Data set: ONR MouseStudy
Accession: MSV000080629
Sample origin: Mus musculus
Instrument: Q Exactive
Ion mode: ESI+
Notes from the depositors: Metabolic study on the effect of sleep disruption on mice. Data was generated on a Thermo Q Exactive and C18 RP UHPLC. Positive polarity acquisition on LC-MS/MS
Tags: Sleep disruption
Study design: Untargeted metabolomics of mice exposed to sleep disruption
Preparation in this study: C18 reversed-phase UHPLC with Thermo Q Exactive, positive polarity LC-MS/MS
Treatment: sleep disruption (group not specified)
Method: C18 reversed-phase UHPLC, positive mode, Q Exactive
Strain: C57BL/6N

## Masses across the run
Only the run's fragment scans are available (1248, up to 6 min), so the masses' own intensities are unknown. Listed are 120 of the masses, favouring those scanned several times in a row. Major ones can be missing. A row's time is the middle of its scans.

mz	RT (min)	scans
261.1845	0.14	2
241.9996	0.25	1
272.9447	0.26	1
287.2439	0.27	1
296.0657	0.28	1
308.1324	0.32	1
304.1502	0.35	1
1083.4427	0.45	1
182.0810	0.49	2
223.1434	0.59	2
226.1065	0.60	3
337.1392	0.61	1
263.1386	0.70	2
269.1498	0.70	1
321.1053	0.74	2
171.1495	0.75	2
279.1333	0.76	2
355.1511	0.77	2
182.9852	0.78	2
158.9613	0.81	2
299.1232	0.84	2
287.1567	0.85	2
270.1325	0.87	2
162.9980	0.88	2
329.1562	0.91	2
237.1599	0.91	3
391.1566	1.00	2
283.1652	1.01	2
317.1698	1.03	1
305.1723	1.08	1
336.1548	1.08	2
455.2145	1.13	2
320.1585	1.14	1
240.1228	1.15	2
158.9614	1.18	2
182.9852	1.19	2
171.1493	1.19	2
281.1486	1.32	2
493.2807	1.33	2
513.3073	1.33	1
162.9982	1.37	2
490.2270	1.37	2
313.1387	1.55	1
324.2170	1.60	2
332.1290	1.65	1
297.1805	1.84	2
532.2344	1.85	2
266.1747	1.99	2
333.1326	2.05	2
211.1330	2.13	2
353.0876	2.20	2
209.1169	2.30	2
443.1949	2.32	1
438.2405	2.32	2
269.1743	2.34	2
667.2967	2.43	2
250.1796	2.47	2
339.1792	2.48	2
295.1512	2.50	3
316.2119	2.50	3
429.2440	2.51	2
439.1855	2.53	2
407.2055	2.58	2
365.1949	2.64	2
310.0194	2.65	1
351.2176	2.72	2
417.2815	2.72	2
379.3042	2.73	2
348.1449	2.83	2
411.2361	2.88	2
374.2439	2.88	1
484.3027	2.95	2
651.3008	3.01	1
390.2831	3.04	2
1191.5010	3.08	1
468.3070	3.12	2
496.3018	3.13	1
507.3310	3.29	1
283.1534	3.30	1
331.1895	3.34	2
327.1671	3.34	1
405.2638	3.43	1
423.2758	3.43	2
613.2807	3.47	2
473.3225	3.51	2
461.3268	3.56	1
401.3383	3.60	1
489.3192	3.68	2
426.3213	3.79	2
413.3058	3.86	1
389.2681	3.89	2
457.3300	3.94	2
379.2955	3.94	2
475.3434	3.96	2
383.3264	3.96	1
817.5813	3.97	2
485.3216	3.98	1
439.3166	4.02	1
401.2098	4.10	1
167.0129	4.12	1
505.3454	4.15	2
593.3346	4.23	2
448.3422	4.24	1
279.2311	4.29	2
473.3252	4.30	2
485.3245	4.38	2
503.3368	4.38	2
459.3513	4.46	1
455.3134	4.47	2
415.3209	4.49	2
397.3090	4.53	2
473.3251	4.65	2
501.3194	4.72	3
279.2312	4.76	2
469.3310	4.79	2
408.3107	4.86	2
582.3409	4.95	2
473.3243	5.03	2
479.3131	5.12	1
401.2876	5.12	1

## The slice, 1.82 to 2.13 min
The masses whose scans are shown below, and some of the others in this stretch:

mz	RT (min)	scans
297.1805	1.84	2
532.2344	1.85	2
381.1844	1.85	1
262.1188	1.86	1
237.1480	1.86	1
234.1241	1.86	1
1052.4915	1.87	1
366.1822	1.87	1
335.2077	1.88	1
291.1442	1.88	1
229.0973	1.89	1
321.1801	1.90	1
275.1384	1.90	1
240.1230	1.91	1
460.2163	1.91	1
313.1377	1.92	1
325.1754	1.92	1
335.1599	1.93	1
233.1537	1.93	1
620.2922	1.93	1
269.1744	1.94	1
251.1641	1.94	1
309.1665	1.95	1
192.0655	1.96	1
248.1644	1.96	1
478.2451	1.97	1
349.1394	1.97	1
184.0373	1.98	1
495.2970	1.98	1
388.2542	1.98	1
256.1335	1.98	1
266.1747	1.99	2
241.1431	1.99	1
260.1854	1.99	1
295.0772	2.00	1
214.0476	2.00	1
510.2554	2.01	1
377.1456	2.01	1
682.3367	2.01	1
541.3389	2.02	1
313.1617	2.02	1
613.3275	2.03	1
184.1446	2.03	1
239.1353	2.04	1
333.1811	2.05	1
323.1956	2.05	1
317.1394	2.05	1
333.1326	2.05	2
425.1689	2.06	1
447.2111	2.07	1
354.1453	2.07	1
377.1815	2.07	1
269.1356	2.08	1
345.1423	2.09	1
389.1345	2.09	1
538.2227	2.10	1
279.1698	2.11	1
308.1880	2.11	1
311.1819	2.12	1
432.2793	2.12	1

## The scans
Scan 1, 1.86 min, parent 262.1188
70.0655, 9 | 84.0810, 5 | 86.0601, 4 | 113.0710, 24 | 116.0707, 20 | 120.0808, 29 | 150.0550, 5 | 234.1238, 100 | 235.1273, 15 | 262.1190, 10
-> Tentative composition C13H16N3O3+.
Peak assignments: 262.1190 C13H16N3O3+ precursor; 234.1238 C12H16N3O2+ (loss of CO); 150.0550 C8H8NO2+ (loss of C5H8N2O); 120.0808 C8H10N+ (loss of C5H6N2O3); 116.0707 C5H10NO2+ (loss of C8H6N2O); 113.0710 C5H9N2O+ (loss of C8H7NO2); 86.0601 C4H8NO+ (loss of C9H8N2O2); 84.0810 C5H10N+ (loss of C8H6N2O3); 70.0655 C4H8N+ (loss of C9H8N2O3)

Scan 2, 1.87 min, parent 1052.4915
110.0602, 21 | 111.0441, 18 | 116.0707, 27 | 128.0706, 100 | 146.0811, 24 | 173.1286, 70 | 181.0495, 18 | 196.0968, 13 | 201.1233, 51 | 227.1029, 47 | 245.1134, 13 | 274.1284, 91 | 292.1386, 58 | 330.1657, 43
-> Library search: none. No formula scored well. Small ions: 146.0811 C6H12NO3+, 116.0707 C5H10NO2+.

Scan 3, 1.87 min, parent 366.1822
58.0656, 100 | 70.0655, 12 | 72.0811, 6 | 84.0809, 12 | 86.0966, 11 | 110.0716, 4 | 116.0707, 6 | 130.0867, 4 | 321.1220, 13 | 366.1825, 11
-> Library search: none. Ranked ion formulas (unconfirmed): C21H24N3O3+, score 0.09. Small ions: 116.0707 C5H10NO2+, 86.0966 C5H12N+, 84.0809 C5H10N+, 72.0811 C4H10N+, 70.0655 C4H8N+, 58.0656 C3H8N+.

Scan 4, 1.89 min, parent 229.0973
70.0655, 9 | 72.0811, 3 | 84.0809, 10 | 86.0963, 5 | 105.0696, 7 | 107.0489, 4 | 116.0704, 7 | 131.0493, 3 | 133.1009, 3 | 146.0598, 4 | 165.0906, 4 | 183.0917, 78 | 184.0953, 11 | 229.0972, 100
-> Tentative composition C13H13N2O2+.
Peak assignments: 229.0972 C13H13N2O2+ precursor; 183.0917 C12H11N2+ (loss of CH2O2); 146.0598 C9H8NO+ (loss of C4H5NO); 133.1009 C10H13+ (loss of C3N2O2); 131.0493 C9H7O+ (loss of C4H6N2O); 107.0489 C7H7O+ (loss of C6H6N2O); 105.0696 C8H9+ (loss of C5H4N2O2); 70.0655 C4H8N+ (loss of C9H5NO2)
Ranked candidates for C13H12N2O2 [M+H]+: CC1=NC(C(=O)O)Cc2c1[nH]c1ccccc21, p=0.32; something else, p=0.68

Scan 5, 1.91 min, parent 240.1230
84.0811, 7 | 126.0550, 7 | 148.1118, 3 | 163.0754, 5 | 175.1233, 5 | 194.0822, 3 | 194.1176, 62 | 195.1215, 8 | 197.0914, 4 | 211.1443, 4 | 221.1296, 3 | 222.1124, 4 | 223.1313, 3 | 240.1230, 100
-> Likely formula C12H17NO4 ([M+H]+, ion C12H18NO4+). Class: Carboxylic acids and derivatives.
Peak assignments: 240.1230 C12H18NO4+ precursor; 222.1124 C12H16NO3+ (loss of H2O); 194.1176 C11H16NO2+ (loss of CH2O2); 194.0822 C10H12NO3+ (loss of C2H6O); 163.0754 C10H11O2+ (loss of C2H7NO2); 148.1118 C10H14N+ (loss of C2H4O4); 126.0550 C6H8NO2+ (loss of C6H10O2); 84.0811 C5H10N+ (loss of C7H8O4)

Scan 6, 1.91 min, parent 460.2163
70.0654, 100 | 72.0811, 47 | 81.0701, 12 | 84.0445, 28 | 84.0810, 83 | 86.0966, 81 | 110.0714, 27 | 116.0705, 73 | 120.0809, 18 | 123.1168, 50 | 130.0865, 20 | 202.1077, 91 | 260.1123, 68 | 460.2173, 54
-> Tentative composition C21H34NO10+.
Peak assignments: 460.2173 C21H34NO10+ precursor; 260.1123 C11H18NO6+; 202.1077 C9H16NO4+; 130.0865 C6H12NO2+; 123.1168 C9H15+; 120.0809 C8H10N+; 116.0705 C5H10NO2+; 86.0966 C5H12N+; 84.0810 C5H10N+; 84.0445 C4H6NO+; 81.0701 C6H9+; 72.0811 C4H10N+; 70.0654 C4H8N+

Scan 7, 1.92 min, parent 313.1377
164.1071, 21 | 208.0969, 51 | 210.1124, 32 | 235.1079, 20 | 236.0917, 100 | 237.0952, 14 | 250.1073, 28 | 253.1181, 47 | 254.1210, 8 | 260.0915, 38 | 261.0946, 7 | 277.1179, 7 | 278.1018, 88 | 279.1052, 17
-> Ion formula C14H21N2O6+; adduct and structure open.
Peak assignments: 278.1018 C14H16NO5+ (loss of H2O + NH3); 277.1179 C14H17N2O4+ (loss of 2 H2O); 260.0915 C14H14NO4+ (loss of 2 H2O + NH3); 253.1181 C12H17N2O4+ (loss of C2H4O2); 250.1073 C13H16NO4+ (loss of CH5NO2); 236.0917 C12H14NO4+ (loss of C2H7NO2); 235.1079 C12H15N2O3+ (loss of C2H6O3); 210.1124 C11H16NO3+ (loss of C3H5NO3); 208.0969 C11H14NO3+ (loss of C3H7NO3); 164.1071 C10H14NO+ (loss of C4H7NO5)

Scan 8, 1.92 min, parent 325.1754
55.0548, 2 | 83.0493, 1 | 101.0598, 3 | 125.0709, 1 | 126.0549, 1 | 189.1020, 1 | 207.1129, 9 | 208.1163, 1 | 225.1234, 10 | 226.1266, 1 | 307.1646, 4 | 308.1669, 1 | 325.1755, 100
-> Ion formula C16H25N2O5+; adduct and structure open. This scan alone may not settle the call.
Peak assignments: 325.1755 C16H25N2O5+ precursor; 307.1646 C16H23N2O4+ (loss of H2O); 225.1234 C11H17N2O3+ (loss of C5H8O2); 207.1129 C11H15N2O2+ (loss of C5H10O3); 189.1020 C11H13N2O+ (loss of C5H12O4); 126.0549 C6H8NO2+ (loss of C10H17NO3); 125.0709 C6H9N2O+; 101.0598 C5H9O2+; 83.0493 C5H7O+; 55.0548 C4H7+

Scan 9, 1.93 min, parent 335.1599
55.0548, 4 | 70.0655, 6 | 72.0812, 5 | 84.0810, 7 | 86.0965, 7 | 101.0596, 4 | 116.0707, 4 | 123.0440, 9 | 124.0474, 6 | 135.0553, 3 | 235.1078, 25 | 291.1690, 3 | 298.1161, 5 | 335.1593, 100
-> Likely formula C17H22N2O5 ([M+H]+, ion C17H23N2O5+).
Peak assignments: 335.1593 C17H23N2O5+ precursor; 291.1690 C16H23N2O3+ (loss of CO2); 235.1078 C12H15N2O3+ (loss of C5H8O2); 135.0553 C7H7N2O+; 123.0440 C7H7O2+; 116.0707 C5H10NO2+; 101.0596 C5H9O2+; 86.0965 C5H12N+; 84.0810 C5H10N+; 72.0812 C4H10N+; 70.0655 C4H8N+; 55.0548 C4H7+

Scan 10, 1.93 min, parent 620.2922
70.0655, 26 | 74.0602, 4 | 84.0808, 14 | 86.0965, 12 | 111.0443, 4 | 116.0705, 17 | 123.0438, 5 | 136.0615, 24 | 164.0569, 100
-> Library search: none. No formula scored well. Small ions: 116.0705 C5H10NO2+, 86.0965 C5H12N+, 84.0808 C5H10N+, 70.0655 C4H8N+.

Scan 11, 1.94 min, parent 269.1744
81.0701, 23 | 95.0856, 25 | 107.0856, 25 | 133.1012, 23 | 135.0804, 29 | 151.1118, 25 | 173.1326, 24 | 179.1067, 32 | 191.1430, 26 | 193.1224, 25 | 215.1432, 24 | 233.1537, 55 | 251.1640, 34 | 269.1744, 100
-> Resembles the [M+H-H2O]+ spectrum of Dihydroartemisinin (CC1CCC2C(C)C(O)OC3OC4(C)CCC1C32OO4, m/z 267.1591); the precursor differs by +H2. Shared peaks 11, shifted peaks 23. That gives C15H25O4+. Treat the relationship as a lead only.
Peak assignments: 269.1744 C15H25O4+ precursor; 251.1640 C15H23O3+ (loss of H2O); 233.1537 C15H21O2+ (loss of 2 H2O); 215.1432 C15H19O+ (loss of 3 H2O); 193.1224 C12H17O2+ (loss of C3H8O2); 191.1430 C13H19O+ (loss of C2H6O3); 173.1326 C13H17+; 151.1118 C10H15O+ (loss of C5H10O3); 135.0804 C9H11O+ (loss of C6H14O3); 133.1012 C10H13+ (loss of C5H12O4); 107.0856 C8H11+ (loss of C7H14O4); 95.0856 C7H11+ (loss of C8H14O4); 81.0701 C6H9+ (loss of C9H16O4)

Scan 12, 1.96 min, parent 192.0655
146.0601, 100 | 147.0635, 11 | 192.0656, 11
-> Tentatively 5-hydroxyindole-3-acetic acid, O=C(O)Cc1c[nH]c2ccc(O)cc12 (C10H9NO3, [M+H]+).
Peak assignments: 192.0656 C10H10NO3+ precursor; 146.0601 C9H8NO+ (loss of CH2O2)
Ranked candidates for C10H9NO3 [M+H]+: 5-hydroxyindole-3-acetic acid, O=C(O)Cc1c[nH]c2ccc(O)cc12, p=0.52; (2-oxo-2,3-dihydro-1H-indol-3-yl)acetic acid, O=C(O)CC1C(O)=Nc2ccccc21, p=0.04; something else, p=0.44

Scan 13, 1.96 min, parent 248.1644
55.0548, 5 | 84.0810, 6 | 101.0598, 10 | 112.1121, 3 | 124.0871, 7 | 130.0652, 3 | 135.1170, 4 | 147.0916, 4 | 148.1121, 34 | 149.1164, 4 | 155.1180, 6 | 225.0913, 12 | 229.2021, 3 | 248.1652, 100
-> Likely formula C15H21NO2 ([M+H]+, ion C15H22NO2+).
Peak assignments: 248.1652 C15H22NO2+ precursor; 148.1121 C10H14N+ (loss of C5H8O2); 135.1170 C10H15+ (loss of C5H7NO2); 130.0652 C9H8N+ (loss of C6H14O2); 112.1121 C7H14N+ (loss of C8H8O2); 101.0598 C5H9O2+ (loss of C10H13N); 84.0810 C5H10N+ (loss of C10H12O2); 55.0548 C4H7+ (loss of C11H15NO2)

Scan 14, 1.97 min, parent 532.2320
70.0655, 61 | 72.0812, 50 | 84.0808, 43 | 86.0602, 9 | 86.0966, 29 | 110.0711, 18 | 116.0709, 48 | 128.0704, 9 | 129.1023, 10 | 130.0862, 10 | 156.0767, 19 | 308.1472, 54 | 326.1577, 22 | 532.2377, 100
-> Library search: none. No formula scored well. Small ions: 116.0709 C5H10NO2+, 86.0966 C5H12N+, 86.0602 C4H8NO+, 84.0808 C5H10N+, 72.0812 C4H10N+, 70.0655 C4H8N+.

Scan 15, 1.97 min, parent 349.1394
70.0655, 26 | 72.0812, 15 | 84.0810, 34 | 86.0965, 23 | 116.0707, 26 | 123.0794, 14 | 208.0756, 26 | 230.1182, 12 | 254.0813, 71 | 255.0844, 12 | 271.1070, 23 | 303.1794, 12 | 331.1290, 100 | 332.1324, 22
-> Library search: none. Ranked ion formulas (unconfirmed): C17H21N2O6+, score 0.87. Top candidate: [M+H]+ of C17H20N2O6. Under C17H21N2O6+: fragments: 331.1290 C17H19N2O5+, 271.1070 C15H15N2O3+, 254.0813 C15H12NO3+, 230.1182 C14H16NO2+, 208.0756 C14H10NO+, 123.0794 C8H11O+, 116.0707 C5H10NO2+, 86.0965 C5H12N+, 84.0810 C5H10N+, 72.0812 C4H10N+, 70.0655 C4H8N+. Mass differences fit H2O to 331.1290.

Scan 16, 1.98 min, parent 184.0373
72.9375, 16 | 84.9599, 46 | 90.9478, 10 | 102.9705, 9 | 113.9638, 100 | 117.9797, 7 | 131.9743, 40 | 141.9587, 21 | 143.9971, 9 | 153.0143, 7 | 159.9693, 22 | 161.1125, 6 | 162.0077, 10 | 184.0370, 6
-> Likely inorganic or metal-containing ion. This scan alone may not settle the call.

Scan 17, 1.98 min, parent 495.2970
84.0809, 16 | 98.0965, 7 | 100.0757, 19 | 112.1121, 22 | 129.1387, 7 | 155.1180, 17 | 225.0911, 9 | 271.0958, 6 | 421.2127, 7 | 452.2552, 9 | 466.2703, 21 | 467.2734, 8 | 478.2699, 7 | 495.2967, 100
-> Likely formula C28H38N4O4 ([M+H]+, ion C28H39N4O4+).
Peak assignments: 495.2967 C28H39N4O4+ precursor; 478.2699 C28H36N3O4+ (loss of NH3); 466.2703 C27H36N3O4+ (loss of CH3N); 452.2552 C26H34N3O4+ (loss of C2H5N); 421.2127 C25H29N2O4+ (loss of C3H10N2); 271.0958 C16H15O4+; 225.0911 C15H13O2+; 155.1180 C8H15N2O+; 129.1387 C7H17N2+; 112.1121 C7H14N+; 100.0757 C5H10NO+; 98.0965 C6H12N+; 84.0809 C5H10N+
Ranked candidates for C28H38N4O4 [M+H]+: O=C1CC2NCCCNCCCCN(CCCN1)C(=O)CCc1ccc(O)c(c1)Oc1ccc2cc1 (in silico), p=0.18; something else, p=0.82

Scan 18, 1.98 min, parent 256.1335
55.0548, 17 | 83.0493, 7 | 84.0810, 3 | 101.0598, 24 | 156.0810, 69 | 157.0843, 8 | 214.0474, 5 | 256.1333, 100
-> Likely formula C16H18NO2 ([M]+, ion C16H18NO2+).
Peak assignments: 256.1333 C16H18NO2+ precursor; 156.0810 C11H10N+ (loss of C5H8O2); 101.0598 C5H9O2+ (loss of C11H9N); 84.0810 C5H10N+ (loss of C11H8O2); 83.0493 C5H7O+ (loss of C11H11NO); 55.0548 C4H7+
Ranked candidates for C16H18NO2 [M]+: O=C(O)CCCC[n+]1ccc(-c2ccccc2)cc1 (in silico), p=0.18; O=C(O)CCCC[n+]1cccc(-c2ccccc2)c1 (in silico), p=0.03; something else, p=0.79

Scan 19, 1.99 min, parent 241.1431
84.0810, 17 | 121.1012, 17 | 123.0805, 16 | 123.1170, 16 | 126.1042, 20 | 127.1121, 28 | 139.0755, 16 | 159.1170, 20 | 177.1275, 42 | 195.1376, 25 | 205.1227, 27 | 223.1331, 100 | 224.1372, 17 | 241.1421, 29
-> C13H21O4+ fits the precursor's mass; [M+H]+ of C13H20O4. Structure not assigned.
Peak assignments: 241.1421 C13H21O4+ precursor; 223.1331 C13H19O3+ (loss of H2O); 205.1227 C13H17O2+ (loss of 2 H2O); 195.1376 C12H19O2+ (loss of CH2O2); 177.1275 C12H17O+ (loss of CH2O2 + H2O); 159.1170 C12H15+; 139.0755 C8H11O2+ (loss of C5H10O2); 127.1121 C8H15O+ (loss of C5H6O3); 123.1170 C9H15+ (loss of C4H6O4); 123.0805 C8H11O+ (loss of C5H10O3)

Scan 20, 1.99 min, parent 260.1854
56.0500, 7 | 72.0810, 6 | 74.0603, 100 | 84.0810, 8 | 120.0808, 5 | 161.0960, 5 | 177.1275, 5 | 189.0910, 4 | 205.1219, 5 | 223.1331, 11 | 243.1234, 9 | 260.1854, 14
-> Tentative composition C13H26NO4+.
Peak assignments: 260.1854 C13H26NO4+ precursor; 177.1275 C12H17O+; 161.0960 C11H13O+; 120.0808 C8H10N+; 84.0810 C5H10N+ (loss of C8H16O4); 74.0603 C3H8NO+ (loss of C10H18O3); 72.0810 C4H10N+ (loss of C9H16O4); 56.0500 C3H6N+

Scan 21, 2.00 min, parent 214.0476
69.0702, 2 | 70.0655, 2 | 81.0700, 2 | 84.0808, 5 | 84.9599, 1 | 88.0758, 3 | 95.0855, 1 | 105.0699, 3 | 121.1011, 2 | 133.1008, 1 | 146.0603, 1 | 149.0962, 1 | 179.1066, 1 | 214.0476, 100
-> Elutes with scan 12, and together they fit one molecule, C10H9NO3, as [M+H]+ there and [M+Na]+ here. That would make the ion C10H9NNaO3+.

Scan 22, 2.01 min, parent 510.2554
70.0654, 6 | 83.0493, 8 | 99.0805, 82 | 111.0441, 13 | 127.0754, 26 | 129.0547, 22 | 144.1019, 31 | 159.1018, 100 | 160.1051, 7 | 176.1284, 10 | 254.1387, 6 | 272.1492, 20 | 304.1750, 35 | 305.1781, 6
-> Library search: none. Ranked ion formulas (unconfirmed): C22H40NO12+, score 0.50. Under C22H40NO12+: assigned ions: 304.1750 C14H26NO6+, 272.1492 C13H22NO5+, 254.1387 C13H20NO4+, 176.1284 C8H18NO3+, 159.1018 C8H15O3+, 129.0547 C6H9O3+, 127.0754 C7H11O2+, 111.0441 C6H7O2+, 99.0805 C6H11O+, 83.0493 C5H7O+.

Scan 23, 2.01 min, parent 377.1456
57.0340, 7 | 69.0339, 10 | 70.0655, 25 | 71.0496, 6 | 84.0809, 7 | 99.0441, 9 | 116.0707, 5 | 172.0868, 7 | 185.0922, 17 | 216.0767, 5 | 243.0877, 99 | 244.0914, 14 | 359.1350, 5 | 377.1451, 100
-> C17H20N4O6, [M+H]+: Riboflavin or an isomer (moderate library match). Cc1cc2nc3c(=O)[nH]c(=O)nc-3n(CC(O)C(O)C(O)CO)c2cc1C.
Peak assignments: 377.1451 C17H21N4O6+ precursor; 359.1350 C17H19N4O5+ (loss of H2O); 216.0767 C11H10N3O2+ (loss of C6H11NO4); 172.0868 C10H10N3+; 99.0441 C5H7O2+; 71.0496 C4H7O+; 69.0339 C4H5O+; 57.0340 C3H5O+

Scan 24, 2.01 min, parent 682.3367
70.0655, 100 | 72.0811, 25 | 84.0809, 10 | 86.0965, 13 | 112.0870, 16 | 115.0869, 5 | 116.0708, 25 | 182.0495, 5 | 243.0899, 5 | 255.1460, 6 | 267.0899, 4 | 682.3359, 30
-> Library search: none. No formula scored well. Small ions: 116.0708 C5H10NO2+, 115.0869 C5H11N2O+, 86.0965 C5H12N+, 84.0809 C5H10N+, 72.0811 C4H10N+, 70.0655 C4H8N+.

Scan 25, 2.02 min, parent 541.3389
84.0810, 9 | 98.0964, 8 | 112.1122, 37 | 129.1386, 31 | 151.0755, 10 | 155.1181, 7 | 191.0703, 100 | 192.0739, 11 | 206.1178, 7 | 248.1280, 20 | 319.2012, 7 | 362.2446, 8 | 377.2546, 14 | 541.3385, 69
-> Likely formula C30H44N4O5 ([M+H]+, ion C30H45N4O5+).
Peak assignments: 541.3385 C30H45N4O5+ precursor; 377.2546 C20H33N4O3+ (loss of C10H12O2); 362.2446 C20H32N3O3+ (loss of C10H13NO2); 319.2012 C18H27N2O3+; 248.1280 C14H18NO3+; 206.1178 C12H16NO2+; 191.0703 C11H11O3+; 155.1181 C8H15N2O+; 151.0755 C9H11O2+; 129.1386 C7H17N2+; 112.1122 C7H14N+; 98.0964 C6H12N+; 84.0810 C5H10N+

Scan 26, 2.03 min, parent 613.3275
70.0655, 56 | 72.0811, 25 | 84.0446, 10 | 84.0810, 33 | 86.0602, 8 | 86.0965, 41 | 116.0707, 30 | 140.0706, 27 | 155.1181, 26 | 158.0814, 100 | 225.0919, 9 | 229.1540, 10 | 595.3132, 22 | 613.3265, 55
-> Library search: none. No formula scored well. Small ions: 116.0707 C5H10NO2+, 86.0965 C5H12N+, 86.0602 C4H8NO+, 84.0810 C5H10N+, 84.0446 C4H6NO+, 72.0811 C4H10N+, 70.0655 C4H8N+.

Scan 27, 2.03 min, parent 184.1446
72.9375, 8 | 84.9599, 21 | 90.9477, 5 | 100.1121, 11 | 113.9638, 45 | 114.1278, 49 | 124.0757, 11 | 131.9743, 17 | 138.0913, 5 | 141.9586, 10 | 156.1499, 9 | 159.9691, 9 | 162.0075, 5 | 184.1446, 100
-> Tentative composition C9H18N3O+.

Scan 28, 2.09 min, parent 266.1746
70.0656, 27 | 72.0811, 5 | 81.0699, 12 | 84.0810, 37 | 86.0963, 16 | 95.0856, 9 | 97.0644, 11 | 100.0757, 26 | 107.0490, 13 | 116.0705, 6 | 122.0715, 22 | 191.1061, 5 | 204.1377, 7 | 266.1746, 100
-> Ion formula C15H24NO3+; adduct and structure open.
Peak assignments: 266.1746 C15H24NO3+ precursor; 204.1377 C13H18NO+ (loss of C2H6O2); 191.1061 C12H15O2+ (loss of C3H9NO); 122.0715 C8H10O+•; 107.0490 C7H7O+ (loss of C8H17NO2); 97.0644 C6H9O+ (loss of C9H15NO2); 95.0856 C7H11+ (loss of C8H13NO3); 81.0699 C6H9+ (loss of C9H15NO3)

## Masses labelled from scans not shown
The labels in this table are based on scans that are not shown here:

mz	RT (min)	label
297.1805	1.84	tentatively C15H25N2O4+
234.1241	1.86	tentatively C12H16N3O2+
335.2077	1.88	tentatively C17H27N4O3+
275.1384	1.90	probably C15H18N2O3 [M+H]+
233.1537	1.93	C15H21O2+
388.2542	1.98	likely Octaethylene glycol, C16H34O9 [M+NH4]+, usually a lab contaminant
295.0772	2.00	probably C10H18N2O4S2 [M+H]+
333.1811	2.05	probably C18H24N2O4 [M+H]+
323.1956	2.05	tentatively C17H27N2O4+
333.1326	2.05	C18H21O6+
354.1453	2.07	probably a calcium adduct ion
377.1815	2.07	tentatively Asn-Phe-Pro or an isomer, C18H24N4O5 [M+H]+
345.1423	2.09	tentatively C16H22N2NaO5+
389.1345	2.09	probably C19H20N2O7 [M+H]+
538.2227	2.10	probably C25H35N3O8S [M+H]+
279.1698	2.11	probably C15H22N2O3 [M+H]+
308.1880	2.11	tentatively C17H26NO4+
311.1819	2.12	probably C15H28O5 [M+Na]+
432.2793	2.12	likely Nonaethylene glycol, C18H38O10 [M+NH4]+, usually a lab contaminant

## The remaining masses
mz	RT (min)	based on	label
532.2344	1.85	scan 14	unassigned
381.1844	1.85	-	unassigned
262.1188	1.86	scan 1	tentatively C13H16N3O3+
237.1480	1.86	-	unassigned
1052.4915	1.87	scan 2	unassigned
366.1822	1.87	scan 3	unassigned
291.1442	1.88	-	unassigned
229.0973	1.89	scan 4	tentatively C13H13N2O2+
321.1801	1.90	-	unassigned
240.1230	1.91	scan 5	probably C12H17NO4 [M+H]+
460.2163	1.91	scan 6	tentatively C21H34NO10+
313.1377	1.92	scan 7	C14H21N2O6+
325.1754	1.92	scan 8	probably C16H25N2O5+
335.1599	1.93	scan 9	probably C17H22N2O5 [M+H]+
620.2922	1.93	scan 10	unassigned
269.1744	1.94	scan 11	C15H25O4+
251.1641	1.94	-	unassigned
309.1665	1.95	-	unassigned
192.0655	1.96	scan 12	tentatively 5-hydroxyindole-3-acetic acid, C10H9NO3 [M+H]+
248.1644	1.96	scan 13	probably C15H21NO2 [M+H]+
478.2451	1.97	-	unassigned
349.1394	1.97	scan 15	unassigned
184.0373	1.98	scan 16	probably an inorganic or metal-containing ion
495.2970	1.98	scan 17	probably C28H38N4O4 [M+H]+
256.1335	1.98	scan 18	probably C16H18NO2 [M]+
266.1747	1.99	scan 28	C15H24NO3+
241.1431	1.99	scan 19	probably C13H20O4 [M+H]+
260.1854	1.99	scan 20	tentatively C13H26NO4+
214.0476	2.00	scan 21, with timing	probably [M+Na]+ of the molecule that gives 192.0655 (tentatively 5-hydroxyindole-3-acetic acid)
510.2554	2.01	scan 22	unassigned
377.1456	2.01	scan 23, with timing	tentatively Riboflavin or an isomer, C17H20N4O6 [M+H]+, though it may just be [M+2Na-H]+ of the molecule that gives 333.1811 (C18H24N2O4)
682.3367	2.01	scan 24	unassigned
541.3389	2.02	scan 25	probably C30H44N4O5 [M+H]+
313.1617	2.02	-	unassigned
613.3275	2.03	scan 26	unassigned
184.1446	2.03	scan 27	tentatively C9H18N3O+
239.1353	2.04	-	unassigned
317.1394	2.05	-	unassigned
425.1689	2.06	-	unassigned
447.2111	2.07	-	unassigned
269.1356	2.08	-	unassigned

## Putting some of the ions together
- At 1.96 min, 2 masses probably come from one molecule, tentatively 5-hydroxyindole-3-acetic acid (C10H9NO3): 192.0655 [M+H]+ and 214.0476 [M+Na]+.